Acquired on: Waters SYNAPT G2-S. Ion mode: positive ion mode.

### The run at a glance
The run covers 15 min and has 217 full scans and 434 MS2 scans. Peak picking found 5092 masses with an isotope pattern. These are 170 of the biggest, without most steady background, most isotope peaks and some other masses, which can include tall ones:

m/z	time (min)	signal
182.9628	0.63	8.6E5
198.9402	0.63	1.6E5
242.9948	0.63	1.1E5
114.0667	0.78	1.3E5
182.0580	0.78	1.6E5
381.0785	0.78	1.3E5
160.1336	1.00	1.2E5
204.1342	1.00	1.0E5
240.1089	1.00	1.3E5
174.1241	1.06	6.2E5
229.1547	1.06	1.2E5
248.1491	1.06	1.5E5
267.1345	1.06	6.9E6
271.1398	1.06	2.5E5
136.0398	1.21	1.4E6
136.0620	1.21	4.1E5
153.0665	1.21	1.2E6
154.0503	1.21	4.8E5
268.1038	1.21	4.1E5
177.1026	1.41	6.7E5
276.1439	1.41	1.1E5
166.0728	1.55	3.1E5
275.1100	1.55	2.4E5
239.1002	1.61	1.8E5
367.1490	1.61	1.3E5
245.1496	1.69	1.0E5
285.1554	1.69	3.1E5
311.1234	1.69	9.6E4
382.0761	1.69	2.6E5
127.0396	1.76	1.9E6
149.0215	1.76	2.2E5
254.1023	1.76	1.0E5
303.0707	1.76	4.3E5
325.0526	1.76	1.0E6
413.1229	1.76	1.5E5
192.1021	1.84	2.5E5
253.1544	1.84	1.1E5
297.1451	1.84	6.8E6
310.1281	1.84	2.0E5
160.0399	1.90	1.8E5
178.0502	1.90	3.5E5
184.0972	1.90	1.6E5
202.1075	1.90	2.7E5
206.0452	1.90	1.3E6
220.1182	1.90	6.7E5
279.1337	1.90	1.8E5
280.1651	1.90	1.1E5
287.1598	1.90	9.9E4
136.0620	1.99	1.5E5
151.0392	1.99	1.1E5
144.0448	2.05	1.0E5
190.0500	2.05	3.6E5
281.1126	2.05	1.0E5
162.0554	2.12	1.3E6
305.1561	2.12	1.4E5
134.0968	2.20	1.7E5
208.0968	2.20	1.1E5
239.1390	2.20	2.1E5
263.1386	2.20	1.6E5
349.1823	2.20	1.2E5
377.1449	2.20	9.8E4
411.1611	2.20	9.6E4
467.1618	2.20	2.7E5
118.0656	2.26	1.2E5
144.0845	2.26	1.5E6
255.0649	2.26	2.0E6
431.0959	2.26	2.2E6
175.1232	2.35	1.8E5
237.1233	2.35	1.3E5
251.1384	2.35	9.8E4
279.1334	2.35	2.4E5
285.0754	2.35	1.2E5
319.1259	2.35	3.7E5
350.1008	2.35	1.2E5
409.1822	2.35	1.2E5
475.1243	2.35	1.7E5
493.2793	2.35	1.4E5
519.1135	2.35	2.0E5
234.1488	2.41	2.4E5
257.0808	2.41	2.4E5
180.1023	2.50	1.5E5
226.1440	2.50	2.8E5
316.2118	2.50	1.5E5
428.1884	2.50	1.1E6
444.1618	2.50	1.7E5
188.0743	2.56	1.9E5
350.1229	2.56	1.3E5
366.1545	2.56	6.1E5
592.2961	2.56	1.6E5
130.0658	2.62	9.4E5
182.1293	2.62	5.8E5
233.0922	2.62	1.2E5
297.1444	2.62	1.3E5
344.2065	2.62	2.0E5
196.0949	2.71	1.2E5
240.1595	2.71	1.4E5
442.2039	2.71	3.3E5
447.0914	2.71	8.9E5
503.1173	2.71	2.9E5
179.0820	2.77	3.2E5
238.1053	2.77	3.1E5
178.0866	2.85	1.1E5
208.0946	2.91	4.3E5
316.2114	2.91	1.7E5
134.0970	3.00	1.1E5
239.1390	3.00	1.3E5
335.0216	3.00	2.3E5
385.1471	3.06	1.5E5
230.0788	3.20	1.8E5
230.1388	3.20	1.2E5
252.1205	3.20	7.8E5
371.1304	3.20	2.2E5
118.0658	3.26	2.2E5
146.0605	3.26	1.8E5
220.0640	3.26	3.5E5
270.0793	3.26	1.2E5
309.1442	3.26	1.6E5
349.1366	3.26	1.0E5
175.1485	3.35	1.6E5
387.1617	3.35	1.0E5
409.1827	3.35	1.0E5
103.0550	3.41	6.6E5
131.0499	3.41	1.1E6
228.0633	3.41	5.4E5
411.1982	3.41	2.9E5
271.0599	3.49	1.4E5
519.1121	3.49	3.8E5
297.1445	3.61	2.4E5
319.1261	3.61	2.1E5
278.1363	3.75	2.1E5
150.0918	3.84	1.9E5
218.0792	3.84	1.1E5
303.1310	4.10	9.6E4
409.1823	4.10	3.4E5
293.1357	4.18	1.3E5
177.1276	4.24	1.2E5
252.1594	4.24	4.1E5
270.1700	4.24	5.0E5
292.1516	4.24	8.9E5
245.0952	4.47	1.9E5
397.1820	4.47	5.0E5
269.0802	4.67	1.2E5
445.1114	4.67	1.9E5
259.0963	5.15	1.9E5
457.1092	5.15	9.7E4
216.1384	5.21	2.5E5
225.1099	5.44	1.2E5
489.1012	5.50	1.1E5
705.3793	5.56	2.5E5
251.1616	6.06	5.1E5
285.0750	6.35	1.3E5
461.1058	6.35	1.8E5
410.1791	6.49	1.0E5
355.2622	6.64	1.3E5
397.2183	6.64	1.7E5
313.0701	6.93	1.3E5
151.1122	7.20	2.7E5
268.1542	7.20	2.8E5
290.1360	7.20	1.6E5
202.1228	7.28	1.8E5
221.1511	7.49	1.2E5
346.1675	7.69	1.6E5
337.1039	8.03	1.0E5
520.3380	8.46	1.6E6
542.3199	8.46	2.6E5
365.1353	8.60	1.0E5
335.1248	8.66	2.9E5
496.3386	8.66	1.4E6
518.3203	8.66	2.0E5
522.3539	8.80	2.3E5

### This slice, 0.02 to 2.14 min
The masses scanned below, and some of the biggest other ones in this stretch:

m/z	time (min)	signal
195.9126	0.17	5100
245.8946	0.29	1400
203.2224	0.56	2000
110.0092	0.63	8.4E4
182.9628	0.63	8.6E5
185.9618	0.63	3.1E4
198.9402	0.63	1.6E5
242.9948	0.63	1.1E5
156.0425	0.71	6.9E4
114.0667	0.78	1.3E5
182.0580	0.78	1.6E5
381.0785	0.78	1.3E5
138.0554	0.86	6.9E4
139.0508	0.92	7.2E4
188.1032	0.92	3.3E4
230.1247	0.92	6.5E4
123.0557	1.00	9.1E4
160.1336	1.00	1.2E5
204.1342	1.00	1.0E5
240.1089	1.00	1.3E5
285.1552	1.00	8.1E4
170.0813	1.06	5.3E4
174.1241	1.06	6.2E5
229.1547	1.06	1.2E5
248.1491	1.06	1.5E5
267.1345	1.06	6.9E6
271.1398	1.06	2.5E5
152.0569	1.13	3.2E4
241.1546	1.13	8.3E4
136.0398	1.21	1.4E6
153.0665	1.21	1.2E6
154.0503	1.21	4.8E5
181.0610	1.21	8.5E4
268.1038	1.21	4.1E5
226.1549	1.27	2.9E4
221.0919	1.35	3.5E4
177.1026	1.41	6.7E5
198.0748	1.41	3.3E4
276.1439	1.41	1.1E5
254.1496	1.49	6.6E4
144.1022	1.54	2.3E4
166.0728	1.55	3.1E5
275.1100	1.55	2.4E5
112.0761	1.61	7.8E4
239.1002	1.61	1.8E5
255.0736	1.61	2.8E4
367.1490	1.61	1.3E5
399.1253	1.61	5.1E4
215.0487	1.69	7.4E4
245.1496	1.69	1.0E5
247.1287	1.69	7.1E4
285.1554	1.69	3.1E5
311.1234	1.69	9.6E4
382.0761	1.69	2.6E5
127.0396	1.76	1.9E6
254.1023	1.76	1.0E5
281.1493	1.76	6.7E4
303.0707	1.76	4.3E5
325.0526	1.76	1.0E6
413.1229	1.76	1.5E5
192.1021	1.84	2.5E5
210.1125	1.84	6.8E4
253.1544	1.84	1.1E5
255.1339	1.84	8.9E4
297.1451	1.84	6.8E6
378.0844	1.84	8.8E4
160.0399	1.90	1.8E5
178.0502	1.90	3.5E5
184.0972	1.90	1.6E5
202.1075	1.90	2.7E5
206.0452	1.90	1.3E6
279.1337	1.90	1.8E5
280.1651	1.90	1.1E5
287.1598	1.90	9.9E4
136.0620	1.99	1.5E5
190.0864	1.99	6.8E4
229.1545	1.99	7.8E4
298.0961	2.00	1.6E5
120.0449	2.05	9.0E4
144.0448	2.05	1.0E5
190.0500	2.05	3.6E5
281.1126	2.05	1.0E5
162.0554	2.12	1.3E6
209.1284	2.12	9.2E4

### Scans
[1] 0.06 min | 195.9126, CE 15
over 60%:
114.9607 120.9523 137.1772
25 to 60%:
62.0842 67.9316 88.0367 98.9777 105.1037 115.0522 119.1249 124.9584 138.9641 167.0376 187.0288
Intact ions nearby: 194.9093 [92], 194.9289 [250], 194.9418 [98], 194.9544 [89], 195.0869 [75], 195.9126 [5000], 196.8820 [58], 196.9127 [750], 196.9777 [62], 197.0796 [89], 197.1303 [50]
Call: Not annotated.

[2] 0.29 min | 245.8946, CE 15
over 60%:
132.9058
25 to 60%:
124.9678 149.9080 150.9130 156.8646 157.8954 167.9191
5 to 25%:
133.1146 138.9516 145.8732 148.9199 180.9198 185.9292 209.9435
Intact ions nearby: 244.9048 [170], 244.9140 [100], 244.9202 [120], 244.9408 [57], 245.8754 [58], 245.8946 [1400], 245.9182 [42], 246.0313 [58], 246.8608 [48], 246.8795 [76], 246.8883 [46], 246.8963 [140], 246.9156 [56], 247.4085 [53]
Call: Reads as inorganic or metal-containing ion. A better scan would help confirm this. Confidence 0.78.

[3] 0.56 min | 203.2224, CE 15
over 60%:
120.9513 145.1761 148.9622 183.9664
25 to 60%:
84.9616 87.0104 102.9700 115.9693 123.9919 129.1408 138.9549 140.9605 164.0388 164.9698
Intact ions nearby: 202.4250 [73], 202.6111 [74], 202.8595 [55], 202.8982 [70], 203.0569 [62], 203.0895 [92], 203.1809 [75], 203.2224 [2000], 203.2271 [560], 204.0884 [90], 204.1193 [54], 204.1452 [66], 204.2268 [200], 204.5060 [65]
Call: The ion is C10H27N4+. A better scan would help confirm this. Much of the strong signal is not assigned to this ion.

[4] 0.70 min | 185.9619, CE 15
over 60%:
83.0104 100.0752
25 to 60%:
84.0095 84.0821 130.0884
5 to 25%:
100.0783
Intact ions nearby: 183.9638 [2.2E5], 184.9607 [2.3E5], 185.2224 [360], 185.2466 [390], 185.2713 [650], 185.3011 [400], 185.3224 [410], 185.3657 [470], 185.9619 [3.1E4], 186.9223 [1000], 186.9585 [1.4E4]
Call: Unassigned.

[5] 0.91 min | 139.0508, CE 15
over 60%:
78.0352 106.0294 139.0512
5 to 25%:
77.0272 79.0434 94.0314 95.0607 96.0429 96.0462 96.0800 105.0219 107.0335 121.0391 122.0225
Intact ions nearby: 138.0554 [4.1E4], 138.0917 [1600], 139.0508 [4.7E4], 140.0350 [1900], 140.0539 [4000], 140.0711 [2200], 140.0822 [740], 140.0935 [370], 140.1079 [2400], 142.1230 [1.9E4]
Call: Likely formula C6H6N2O2 ([M+H]+, ion C6H7N2O2+).

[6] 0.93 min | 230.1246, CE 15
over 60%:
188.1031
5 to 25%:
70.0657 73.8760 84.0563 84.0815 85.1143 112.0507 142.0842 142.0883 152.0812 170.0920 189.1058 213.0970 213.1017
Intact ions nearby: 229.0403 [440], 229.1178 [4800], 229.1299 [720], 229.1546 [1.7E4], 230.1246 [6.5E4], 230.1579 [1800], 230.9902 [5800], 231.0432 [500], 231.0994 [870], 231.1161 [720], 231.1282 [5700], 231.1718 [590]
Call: Tentative composition C8H16N5O3+. Confidence 0.55.
Peaks:
70.0657 C4H8N+
84.0563 C3H6N3+
84.0815 C5H10N+
112.0507 C4H6N3O+
170.0920 C7H12N3O2+ (loss of CH4N2O)
188.1031 C7H14N3O3+ (loss of CH2N2)

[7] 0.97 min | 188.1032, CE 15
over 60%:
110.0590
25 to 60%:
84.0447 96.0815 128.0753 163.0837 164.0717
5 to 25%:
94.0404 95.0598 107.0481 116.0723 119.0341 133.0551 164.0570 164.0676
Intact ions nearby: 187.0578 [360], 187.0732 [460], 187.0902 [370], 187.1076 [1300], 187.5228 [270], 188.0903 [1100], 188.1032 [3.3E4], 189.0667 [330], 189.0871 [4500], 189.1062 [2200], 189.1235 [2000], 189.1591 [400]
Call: Elutes with scan 6, whose fragments include this mass, so it may be a piece broken off in the ion source. Without that clue: Unknown.

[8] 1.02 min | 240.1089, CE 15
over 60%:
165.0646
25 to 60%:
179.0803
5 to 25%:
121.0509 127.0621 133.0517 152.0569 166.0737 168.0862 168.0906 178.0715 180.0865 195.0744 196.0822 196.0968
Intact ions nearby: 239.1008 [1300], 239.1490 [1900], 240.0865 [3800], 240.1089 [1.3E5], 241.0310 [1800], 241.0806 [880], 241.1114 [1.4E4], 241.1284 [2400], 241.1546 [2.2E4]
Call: Tentative: Dihydrobiopterin (C9H13N5O3, [M+H]+), CC(O)C(O)C1=Nc2c(O)nc(=N)[nH]c2NC1, or a close isomer.
Peaks:
121.0509 C5H5N4+
127.0621 C4H7N4O+
152.0569 C5H6N5O+ (loss of C4H8O2)
165.0646 C6H7N5O+•
166.0737 C6H8N5O+ (loss of C3H6O2)
168.0906 C8H12N2O2+•
179.0803 C7H9N5O+•

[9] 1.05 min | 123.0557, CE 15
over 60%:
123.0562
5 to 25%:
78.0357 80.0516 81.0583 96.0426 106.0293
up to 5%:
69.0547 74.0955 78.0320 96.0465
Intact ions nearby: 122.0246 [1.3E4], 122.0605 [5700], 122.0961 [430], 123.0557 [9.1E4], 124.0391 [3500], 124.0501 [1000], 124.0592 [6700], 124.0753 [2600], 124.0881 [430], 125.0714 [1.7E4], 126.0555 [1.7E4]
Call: The ion is C6H7N2O+. A better scan would help confirm this.

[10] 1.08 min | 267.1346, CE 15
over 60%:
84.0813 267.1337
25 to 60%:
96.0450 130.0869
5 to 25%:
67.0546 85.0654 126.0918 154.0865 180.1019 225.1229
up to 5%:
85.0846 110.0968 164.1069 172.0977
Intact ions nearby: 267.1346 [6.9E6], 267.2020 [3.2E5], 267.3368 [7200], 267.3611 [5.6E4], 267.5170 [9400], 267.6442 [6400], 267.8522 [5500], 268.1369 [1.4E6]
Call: Likely formula C13H18N2O4 ([M+H]+, ion C13H19N2O4+). Confidence 0.71.
Peaks:
67.0546 C5H7+
84.0813 C5H10N+
85.0654 C5H9O+
96.0450 C5H6NO+
110.0968 C7H12N+
126.0918 C7H12NO+
130.0869 C6H12NO2+
154.0865 C8H12NO2+
164.1069 C10H14NO+
172.0977 C8H14NO3+ (loss of C5H5NO)
180.1019 C10H14NO2+ (loss of C3H5NO2)
225.1229 C11H17N2O3+ (loss of C2H2O)
267.1337 C13H19N2O4+ precursor
Ranked candidates for C13H18N2O4 [M+H]+:
CC(=O)NC(CCCCn1ccc(=O)cc1)C(=O)O (in silico): 0.12
CC(=O)NC(CCCC[n+]1cccc(O)c1)C(=O)[O-] (in silico): 0.03
something else: 0.85

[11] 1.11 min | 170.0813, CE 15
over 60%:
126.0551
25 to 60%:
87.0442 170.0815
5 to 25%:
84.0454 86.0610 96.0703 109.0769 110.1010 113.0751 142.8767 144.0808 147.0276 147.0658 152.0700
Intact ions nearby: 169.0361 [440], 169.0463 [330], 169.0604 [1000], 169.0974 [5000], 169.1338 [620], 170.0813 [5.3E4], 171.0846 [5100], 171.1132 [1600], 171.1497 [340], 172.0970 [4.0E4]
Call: The ion is C8H12NO3+. Confidence 0.90.
Peaks:
84.0454 C4H6NO+ (loss of C4H6O2)
86.0610 C4H8NO+ (loss of C4H4O2)
87.0442 C4H7O2+ (loss of C4H5NO)
126.0551 C6H8NO2+ (loss of C2H4O)
170.0815 C8H12NO3+ precursor

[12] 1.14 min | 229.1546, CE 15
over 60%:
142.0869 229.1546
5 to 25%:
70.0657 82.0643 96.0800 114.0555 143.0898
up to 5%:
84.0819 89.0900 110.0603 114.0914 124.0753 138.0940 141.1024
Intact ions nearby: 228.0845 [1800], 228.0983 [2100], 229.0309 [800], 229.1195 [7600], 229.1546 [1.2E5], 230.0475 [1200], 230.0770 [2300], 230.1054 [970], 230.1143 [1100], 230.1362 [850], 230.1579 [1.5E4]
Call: Tentatively Tmap, CC(C(=O)N1CCCC1C(=O)[O-])[N+](C)(C)C (C11H21N2O3, [M]+). Confidence 0.57.
Peaks:
70.0657 C4H8N+
84.0819 C5H10N+
110.0603 C6H8NO+
114.0555 C5H8NO2+
114.0914 C6H12NO+
142.0869 C7H12NO2+ (loss of C4H9NO)
229.1546 C11H21N2O3+ precursor
Ranked candidates for C11H20N2O3 [M]+:
Tmap, CC(C(=O)N1CCCC1C(=O)[O-])[N+](C)(C)C: 0.57
something else: 0.43

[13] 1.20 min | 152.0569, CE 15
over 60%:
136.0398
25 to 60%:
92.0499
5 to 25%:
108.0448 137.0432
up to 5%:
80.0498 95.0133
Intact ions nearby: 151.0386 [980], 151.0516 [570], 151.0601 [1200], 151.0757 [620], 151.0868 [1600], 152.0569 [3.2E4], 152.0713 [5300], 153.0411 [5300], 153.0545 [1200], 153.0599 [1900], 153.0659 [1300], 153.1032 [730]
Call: The ion is C5H6N5O+. A better scan would help confirm this. Much of the strong signal is not assigned to this ion.

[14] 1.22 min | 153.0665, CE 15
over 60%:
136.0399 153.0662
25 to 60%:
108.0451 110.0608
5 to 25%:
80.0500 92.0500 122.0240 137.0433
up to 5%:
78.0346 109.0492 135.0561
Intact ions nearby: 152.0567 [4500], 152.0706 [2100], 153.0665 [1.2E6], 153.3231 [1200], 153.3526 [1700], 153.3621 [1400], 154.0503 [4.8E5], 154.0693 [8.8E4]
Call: Best structure, with high confidence: N1-Methyl-2-pyridone-5-carboxamide, Cn1cc(C(N)=O)ccc1=O (C7H8N2O2, [M+H]+). Confidence 0.93. Likely class: Pyridines and derivatives.
Peaks:
80.0500 C5H6N+ (loss of C2H3NO2)
92.0500 C6H6N+ (loss of CH3NO2)
108.0451 C6H6NO+ (loss of CH3NO)
110.0608 C6H8NO+ (loss of HNCO)
122.0240 C6H4NO2+ (loss of CH5N)
136.0399 C7H6NO2+ (loss of NH3)
153.0662 C7H9N2O2+ precursor
Ranked candidates for C7H8N2O2 [M+H]+:
N1-Methyl-2-pyridone-5-carboxamide, Cn1cc(C(N)=O)ccc1=O: 0.93
something else: 0.07

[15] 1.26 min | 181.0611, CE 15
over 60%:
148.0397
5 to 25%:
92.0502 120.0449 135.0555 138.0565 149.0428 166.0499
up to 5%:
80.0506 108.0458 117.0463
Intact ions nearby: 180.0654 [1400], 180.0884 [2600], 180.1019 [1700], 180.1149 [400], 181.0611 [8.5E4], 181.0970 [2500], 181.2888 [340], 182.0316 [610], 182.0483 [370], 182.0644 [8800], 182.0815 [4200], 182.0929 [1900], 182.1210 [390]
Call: Likely formula C8H8N2O3 ([M+H]+, ion C8H9N2O3+).

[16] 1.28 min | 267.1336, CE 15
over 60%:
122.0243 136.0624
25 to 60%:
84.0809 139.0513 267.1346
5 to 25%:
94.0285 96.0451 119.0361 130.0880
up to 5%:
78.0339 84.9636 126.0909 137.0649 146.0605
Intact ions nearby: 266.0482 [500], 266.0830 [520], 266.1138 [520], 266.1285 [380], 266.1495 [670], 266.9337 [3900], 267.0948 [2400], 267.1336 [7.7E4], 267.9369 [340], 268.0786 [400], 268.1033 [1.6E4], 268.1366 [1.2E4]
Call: Tentative composition C13H19N2O4+. This spectrum alone may not be enough to confirm it. Confidence 0.76.
Peaks:
78.0339 C5H4N+
84.0809 C5H10N+
94.0285 C5H4NO+
96.0451 C5H6NO+
119.0361 C7H5NO+•
122.0243 C6H4NO2+
139.0513 C6H7N2O2+
267.1346 C13H19N2O4+ precursor

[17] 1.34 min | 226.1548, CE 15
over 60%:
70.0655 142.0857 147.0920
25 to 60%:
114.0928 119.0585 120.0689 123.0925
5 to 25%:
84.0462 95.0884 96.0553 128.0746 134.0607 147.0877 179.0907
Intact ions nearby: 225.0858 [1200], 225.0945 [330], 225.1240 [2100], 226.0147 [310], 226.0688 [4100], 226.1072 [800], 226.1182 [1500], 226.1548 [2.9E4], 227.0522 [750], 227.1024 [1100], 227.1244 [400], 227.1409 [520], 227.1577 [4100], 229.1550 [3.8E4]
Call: Unknown.

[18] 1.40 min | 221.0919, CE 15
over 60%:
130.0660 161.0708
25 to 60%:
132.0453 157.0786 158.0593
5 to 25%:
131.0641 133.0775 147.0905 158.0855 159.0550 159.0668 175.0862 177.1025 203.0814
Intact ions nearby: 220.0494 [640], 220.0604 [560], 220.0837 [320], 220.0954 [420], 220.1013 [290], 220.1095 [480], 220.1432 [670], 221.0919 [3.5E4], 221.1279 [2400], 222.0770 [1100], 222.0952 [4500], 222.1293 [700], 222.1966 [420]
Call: Likely formula C11H12N2O3 ([M+H]+, ion C11H13N2O3+). Confidence 0.82.
Peaks:
130.0660 C9H8N+ (loss of C2H5NO3)
132.0453 C8H6NO+ (loss of C3H7NO2)
133.0775 C8H9N2+ (loss of C3H4O3)
158.0855 C10H10N2+•
159.0550 C9H7N2O+ (loss of C2H6O2)
161.0708 C9H9N2O+ (loss of C2H4O2)
175.0862 C10H11N2O+ (loss of CH2O2)
177.1025 C10H13N2O+ (loss of CO2)
203.0814 C11H11N2O2+ (loss of H2O)
Ranked candidates for C11H12N2O3 [M+H]+:
2-amino-3-(2-hydroxy-2H-indol-3-yl)propanoic acid, NC(CC1=c2ccccc2=NC1O)C(=O)O: 0.10
5-hydroxy-l-tryptophan, NC(Cc1c[nH]c2ccc(O)cc12)C(=O)O: 0.05
something else: 0.85

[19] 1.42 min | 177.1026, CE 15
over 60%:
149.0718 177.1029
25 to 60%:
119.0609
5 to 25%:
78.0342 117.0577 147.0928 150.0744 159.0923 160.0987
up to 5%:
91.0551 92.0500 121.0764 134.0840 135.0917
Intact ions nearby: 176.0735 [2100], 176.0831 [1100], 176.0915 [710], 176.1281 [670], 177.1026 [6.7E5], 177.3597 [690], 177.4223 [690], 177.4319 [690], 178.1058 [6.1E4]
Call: Tentative composition C10H13N2O+. Confidence 0.84.
Peaks:
78.0342 C5H4N+ (loss of C5H9NO)
92.0500 C6H6N+ (loss of C4H7NO)
119.0609 C7H7N2+ (loss of C3H6O)
121.0764 C7H9N2+ (loss of C3H4O)
135.0917 C8H11N2+ (loss of C2H2O)
147.0928 C9H11N2+ (loss of CH2O)
149.0718 C8H9N2O+ (loss of C2H4)
159.0923 C10H11N2+ (loss of H2O)
177.1029 C10H13N2O+ precursor

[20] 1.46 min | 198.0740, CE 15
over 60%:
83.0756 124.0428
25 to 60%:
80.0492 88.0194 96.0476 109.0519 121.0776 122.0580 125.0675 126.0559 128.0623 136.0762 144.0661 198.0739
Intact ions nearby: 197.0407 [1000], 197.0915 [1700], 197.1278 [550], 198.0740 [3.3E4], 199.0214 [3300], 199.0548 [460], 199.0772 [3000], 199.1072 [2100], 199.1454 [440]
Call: No annotation.

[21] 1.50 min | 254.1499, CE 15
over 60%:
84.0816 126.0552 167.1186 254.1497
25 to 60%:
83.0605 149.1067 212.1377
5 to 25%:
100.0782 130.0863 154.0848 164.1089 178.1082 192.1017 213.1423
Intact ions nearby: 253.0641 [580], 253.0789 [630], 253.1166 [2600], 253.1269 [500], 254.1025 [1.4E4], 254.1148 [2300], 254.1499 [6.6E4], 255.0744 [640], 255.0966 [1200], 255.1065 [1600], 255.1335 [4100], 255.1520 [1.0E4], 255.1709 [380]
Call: Likely formula C12H19N3O3 ([M+H]+, ion C12H20N3O3+). A better scan would help confirm this. Confidence 0.91.
Peaks:
83.0605 C4H7N2+
84.0816 C5H10N+
126.0552 C6H8NO2+
130.0863 C6H12NO2+
164.1089 C10H14NO+ (loss of C2H6N2O2)
167.1186 C9H15N2O+ (loss of C3H5NO2)
192.1017 C11H14NO2+ (loss of CH6N2O)
254.1497 C12H20N3O3+ precursor
Ranked candidates for C12H19N3O3 [M+H]+:
CC(=O)NCCCC1NC(=O)C2CCCN2C1=O (in silico): 0.19
something else: 0.81

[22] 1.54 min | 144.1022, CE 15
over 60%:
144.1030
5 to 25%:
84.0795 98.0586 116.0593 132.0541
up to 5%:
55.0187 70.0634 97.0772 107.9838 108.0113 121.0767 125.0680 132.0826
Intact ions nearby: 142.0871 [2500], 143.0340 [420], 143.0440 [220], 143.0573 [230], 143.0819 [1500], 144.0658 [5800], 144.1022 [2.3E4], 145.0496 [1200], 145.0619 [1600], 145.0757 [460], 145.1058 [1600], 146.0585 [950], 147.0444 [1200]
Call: Tentative composition C7H14NO2+.

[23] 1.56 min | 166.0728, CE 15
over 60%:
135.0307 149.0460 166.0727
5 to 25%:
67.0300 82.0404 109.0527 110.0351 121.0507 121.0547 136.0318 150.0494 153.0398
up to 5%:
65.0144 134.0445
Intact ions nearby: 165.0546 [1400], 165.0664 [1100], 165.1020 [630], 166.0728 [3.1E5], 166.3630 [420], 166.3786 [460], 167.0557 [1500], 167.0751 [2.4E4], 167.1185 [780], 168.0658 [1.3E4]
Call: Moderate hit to 1-Methylguanine, Cn1c(N)nc2[nH]cnc2c1=O; C6H7N5O as [M+H]+. The formula is firmer than the structure.
Peaks:
67.0300 C3H3N2+ (loss of C3H5N3O)
82.0404 C3H4N3+ (loss of C3H4N2O)
110.0351 C4H4N3O+ (loss of C2H4N2)
121.0507 C5H5N4+ (loss of CH3NO)
135.0307 C5H3N4O+ (loss of CH5N)
149.0460 C6H5N4O+ (loss of NH3)
166.0727 C6H8N5O+ precursor

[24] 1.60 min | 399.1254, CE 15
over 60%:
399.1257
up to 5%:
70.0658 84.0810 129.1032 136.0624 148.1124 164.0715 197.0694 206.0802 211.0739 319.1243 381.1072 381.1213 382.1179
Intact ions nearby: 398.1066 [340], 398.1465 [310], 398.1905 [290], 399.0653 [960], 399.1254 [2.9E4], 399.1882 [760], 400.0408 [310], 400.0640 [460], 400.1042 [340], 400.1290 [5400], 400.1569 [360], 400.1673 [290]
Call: Unassigned.

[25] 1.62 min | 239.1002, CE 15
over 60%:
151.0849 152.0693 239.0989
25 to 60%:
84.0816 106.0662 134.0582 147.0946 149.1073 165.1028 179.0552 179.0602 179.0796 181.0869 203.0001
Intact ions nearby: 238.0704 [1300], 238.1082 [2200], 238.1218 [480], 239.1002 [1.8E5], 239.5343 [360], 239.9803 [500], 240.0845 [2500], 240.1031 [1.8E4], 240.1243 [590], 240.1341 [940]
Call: Losses from the precursor: C2H4O2 to 179.0796.

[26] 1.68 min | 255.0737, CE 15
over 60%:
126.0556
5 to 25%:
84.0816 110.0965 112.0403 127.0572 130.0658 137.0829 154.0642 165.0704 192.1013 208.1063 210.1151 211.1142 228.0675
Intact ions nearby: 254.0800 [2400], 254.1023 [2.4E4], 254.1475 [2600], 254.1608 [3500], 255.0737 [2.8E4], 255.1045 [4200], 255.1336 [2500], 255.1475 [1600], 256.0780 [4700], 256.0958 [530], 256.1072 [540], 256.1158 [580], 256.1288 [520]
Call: No confident match or formula.

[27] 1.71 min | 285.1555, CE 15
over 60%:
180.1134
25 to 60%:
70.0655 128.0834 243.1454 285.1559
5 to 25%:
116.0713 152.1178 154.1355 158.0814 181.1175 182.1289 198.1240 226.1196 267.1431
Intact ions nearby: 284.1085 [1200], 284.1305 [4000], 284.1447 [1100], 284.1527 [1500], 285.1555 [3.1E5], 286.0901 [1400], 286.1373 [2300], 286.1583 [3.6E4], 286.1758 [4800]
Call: Likely formula C12H20N4O4 ([M+H]+, ion C12H21N4O4+). Confidence 0.77.
Peaks:
70.0655 C4H8N+
116.0713 C5H10NO2+
128.0834 C5H10N3O+
152.1178 C8H14N3+
158.0814 C7H12NO3+
180.1134 C9H14N3O+
182.1289 C9H16N3O+
198.1240 C9H16N3O2+ (loss of C3H5NO2)
226.1196 C10H16N3O3+ (loss of C2H5NO)
243.1454 C10H19N4O3+ (loss of C2H2O)
285.1559 C12H21N4O4+ precursor
Ranked candidates for C12H20N4O4 [M+H]+:
CC(=O)NC(CCCN=C1NC(=O)C(C)N1C)C(=O)O (in silico): 0.13
something else: 0.87

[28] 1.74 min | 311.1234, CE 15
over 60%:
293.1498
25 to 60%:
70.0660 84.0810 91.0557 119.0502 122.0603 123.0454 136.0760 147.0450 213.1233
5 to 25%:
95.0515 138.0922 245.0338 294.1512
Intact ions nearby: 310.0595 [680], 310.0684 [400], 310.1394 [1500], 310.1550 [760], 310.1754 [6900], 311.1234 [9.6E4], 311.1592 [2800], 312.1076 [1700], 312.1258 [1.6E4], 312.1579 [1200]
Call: Tentative composition C14H19N2O6+. Confidence 0.66.
Peaks:
70.0660 C4H8N+
84.0810 C5H10N+
91.0557 C7H7+
119.0502 C8H7O+
122.0603 C7H8NO+
123.0454 C7H7O2+
136.0760 C8H10NO+
138.0922 C8H12NO+
147.0450 C9H7O2+
213.1233 C10H17N2O3+ (loss of C4H2O3)

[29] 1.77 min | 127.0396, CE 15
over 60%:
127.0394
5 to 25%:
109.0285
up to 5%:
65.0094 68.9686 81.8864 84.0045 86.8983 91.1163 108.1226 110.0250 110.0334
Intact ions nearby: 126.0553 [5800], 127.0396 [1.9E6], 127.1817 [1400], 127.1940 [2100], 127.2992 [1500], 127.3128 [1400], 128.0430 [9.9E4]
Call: The ion is C6H7O3+. A better scan would help confirm this. Confidence 0.93.
Peaks:
109.0285 C6H5O2+ (loss of H2O)
127.0394 C6H7O3+ precursor

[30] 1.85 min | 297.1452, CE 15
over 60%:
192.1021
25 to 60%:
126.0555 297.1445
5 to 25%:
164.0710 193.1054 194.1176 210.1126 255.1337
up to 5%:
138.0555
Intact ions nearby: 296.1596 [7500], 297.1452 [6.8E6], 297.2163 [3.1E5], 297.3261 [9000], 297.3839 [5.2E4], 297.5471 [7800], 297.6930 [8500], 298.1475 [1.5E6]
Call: Tentative composition C14H21N2O5+. Confidence 0.68.
Peaks:
126.0555 C6H8NO2+
164.0710 C9H10NO2+
192.1021 C11H14NO2+
194.1176 C11H16NO2+
210.1126 C11H16NO3+ (loss of C3H5NO2)
255.1337 C12H19N2O4+ (loss of C2H2O)
297.1445 C14H21N2O5+ precursor
Ranked candidates for C14H20N2O5 [M+H]+:
CC(=O)NC(CCCCn1cc(O)c(=O)cc1C)C(=O)O (in silico): 0.09
CC(=O)NC(CCCCn1ccc(=O)c(O)c1C)C(=O)O (in silico): 0.04
something else: 0.87

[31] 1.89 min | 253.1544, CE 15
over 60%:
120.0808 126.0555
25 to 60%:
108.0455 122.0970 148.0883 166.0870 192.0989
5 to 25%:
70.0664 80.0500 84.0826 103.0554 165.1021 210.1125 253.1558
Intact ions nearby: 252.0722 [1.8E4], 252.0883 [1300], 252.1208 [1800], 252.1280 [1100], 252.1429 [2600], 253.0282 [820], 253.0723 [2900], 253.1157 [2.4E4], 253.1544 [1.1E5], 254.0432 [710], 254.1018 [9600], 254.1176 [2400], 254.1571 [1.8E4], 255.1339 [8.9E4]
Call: Tentative composition C13H21N2O3+. This spectrum alone may not be enough to confirm it. Confidence 0.55.
Peaks:
70.0664 C4H8N+
80.0500 C5H6N+
103.0554 C8H7+
108.0455 C6H6NO+
120.0808 C8H10N+
122.0970 C8H12N+
126.0555 C6H8NO2+
148.0883 C10H12O+•
165.1021 C9H13N2O+ (loss of C4H8O2)
166.0870 C9H12NO2+ (loss of C4H9NO)
210.1125 C11H16NO3+ (loss of C2H5N)
253.1558 C13H21N2O3+ precursor

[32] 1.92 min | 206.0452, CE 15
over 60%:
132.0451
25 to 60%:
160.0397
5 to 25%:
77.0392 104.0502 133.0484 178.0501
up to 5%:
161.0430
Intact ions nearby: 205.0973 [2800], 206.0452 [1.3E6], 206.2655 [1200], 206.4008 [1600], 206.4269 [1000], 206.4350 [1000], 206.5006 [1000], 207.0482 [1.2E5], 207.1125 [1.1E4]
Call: [M+H]+ of xanthurenic acid (C10H7NO4); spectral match. O=C(O)c1cc(O)c2cccc(O)c2n1.
Peaks:
104.0502 C7H6N+
132.0451 C8H6NO+ (loss of C2H2O3)
160.0397 C9H6NO2+ (loss of CH2O2)
178.0501 C9H8NO3+ (loss of CO)

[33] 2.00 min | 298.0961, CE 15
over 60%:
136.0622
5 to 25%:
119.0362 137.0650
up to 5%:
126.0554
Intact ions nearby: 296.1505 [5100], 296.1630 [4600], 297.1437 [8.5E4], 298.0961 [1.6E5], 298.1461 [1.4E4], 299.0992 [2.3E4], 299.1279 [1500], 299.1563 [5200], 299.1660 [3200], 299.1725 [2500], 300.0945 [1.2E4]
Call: Likely 5'-methylthioadenosine, CSCC1OC(n2cnc3c(N)ncnc32)C(O)C1O (C11H15N5O3S, [M+H]+). Confidence 0.73.
Peaks:
119.0362 C5H3N4+
136.0622 C5H6N5+ protonated adenine
Ranked candidates for C11H15N5O3S [M+H]+:
5'-methylthioadenosine, CSCC1OC(n2cnc3c(N)ncnc32)C(O)C1O: 0.73
something else: 0.27

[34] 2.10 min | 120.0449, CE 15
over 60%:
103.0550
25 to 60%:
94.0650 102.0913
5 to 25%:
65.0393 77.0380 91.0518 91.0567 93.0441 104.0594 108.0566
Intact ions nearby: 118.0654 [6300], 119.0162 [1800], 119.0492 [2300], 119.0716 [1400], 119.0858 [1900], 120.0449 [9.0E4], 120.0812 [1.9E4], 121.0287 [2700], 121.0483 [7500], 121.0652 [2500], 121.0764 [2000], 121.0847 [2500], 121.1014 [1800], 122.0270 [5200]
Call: Tentative composition C7H6NO+. May be an in-source fragment. Much of the strong signal is not assigned to this ion.

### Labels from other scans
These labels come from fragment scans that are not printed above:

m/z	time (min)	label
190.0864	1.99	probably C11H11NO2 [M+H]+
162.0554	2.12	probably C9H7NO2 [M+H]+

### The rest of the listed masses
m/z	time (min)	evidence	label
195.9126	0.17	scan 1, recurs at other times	unassigned (perhaps background, or a peak's tail)
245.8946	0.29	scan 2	probably an inorganic or metal-containing ion
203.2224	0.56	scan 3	probably C10H27N4+ (the spectrum may be mixed)
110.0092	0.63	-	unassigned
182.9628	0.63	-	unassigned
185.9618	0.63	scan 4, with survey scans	probably an isotope peak of 182.9628
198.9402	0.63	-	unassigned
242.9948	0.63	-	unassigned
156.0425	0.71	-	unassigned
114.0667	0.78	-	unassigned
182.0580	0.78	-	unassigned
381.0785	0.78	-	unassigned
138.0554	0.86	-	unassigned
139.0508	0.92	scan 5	probably C6H6N2O2 [M+H]+
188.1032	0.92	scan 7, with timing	probably an in-source fragment of the molecule that gives 230.1247 (tentatively C8H16N5O3+)
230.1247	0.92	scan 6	tentatively C8H16N5O3+
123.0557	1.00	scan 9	probably C6H7N2O+
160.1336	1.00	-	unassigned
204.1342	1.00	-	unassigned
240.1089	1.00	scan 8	tentatively Dihydrobiopterin or an isomer, C9H13N5O3 [M+H]+
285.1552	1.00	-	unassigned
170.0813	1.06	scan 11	C8H12NO3+
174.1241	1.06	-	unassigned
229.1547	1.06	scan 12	tentatively Tmap, C11H21N2O3 [M]+
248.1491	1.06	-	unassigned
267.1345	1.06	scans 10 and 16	probably C13H18N2O4 [M+H]+
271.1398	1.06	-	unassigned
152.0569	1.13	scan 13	probably C5H6N5O+ (the spectrum may be mixed)
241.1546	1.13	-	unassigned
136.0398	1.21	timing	probably [M+H-NH3]+ of the molecule that gives 153.0665 (N1-Methyl-2-pyridone-5-carboxamide)
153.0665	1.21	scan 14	N1-Methyl-2-pyridone-5-carboxamide, C7H8N2O2 [M+H]+
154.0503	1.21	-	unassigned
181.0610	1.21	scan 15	probably C8H8N2O3 [M+H]+
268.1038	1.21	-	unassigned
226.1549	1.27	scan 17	unassigned
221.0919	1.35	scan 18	probably C11H12N2O3 [M+H]+
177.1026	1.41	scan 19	tentatively C10H13N2O+
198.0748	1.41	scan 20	unassigned
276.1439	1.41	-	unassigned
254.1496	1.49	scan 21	probably C12H19N3O3 [M+H]+
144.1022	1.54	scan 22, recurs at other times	tentatively C7H14NO2+ (perhaps background, or a peak's tail)
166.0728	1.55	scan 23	tentatively 1-Methylguanine or an isomer, C6H7N5O [M+H]+
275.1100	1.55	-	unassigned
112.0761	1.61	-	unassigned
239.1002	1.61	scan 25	unassigned
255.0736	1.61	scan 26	unassigned
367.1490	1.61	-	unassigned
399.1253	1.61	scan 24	unassigned
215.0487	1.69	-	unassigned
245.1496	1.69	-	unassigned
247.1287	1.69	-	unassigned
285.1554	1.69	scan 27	probably C12H20N4O4 [M+H]+
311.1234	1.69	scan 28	tentatively C14H19N2O6+
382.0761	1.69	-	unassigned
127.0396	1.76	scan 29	probably C6H7O3+
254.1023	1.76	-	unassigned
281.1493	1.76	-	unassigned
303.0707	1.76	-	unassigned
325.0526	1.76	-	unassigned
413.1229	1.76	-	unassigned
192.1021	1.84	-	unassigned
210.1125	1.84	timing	probably an in-source fragment of the molecule that gives 253.1544 (tentatively C13H21N2O3+)
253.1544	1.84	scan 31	tentatively C13H21N2O3+
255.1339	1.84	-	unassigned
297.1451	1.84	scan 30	tentatively C14H21N2O5+
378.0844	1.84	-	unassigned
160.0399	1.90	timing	probably an in-source fragment of the molecule that gives 206.0452 (putatively xanthurenic acid)
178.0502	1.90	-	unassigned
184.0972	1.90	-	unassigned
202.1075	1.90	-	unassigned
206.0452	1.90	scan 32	putatively xanthurenic acid, C10H7NO4 [M+H]+
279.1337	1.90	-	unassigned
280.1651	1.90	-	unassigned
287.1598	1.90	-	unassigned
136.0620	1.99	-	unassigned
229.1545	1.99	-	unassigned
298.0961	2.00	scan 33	likely 5'-methylthioadenosine, C11H15N5O3S [M+H]+
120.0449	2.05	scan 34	tentatively C7H6NO+ (the spectrum may be mixed)
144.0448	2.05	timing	probably [M+H-H2O]+ of the molecule that gives 162.0554 (C9H7NO2)
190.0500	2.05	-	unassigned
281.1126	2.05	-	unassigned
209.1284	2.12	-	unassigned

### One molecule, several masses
- At 1.21 min, 2 masses probably come from one molecule, N1-Methyl-2-pyridone-5-carboxamide (C7H8N2O2): 153.0665 [M+H]+ and 136.0398 [M+H-NH3]+.
- At 1.90 min, 2 masses probably come from one molecule, putatively xanthurenic acid (C10H7NO4): 206.0452 [M+H]+ and 160.0399 fragment.
- At 2.12 min, 2 masses probably come from one molecule, C9H7NO2: 162.0554 [M+H]+ and 144.0448 [M+H-H2O]+.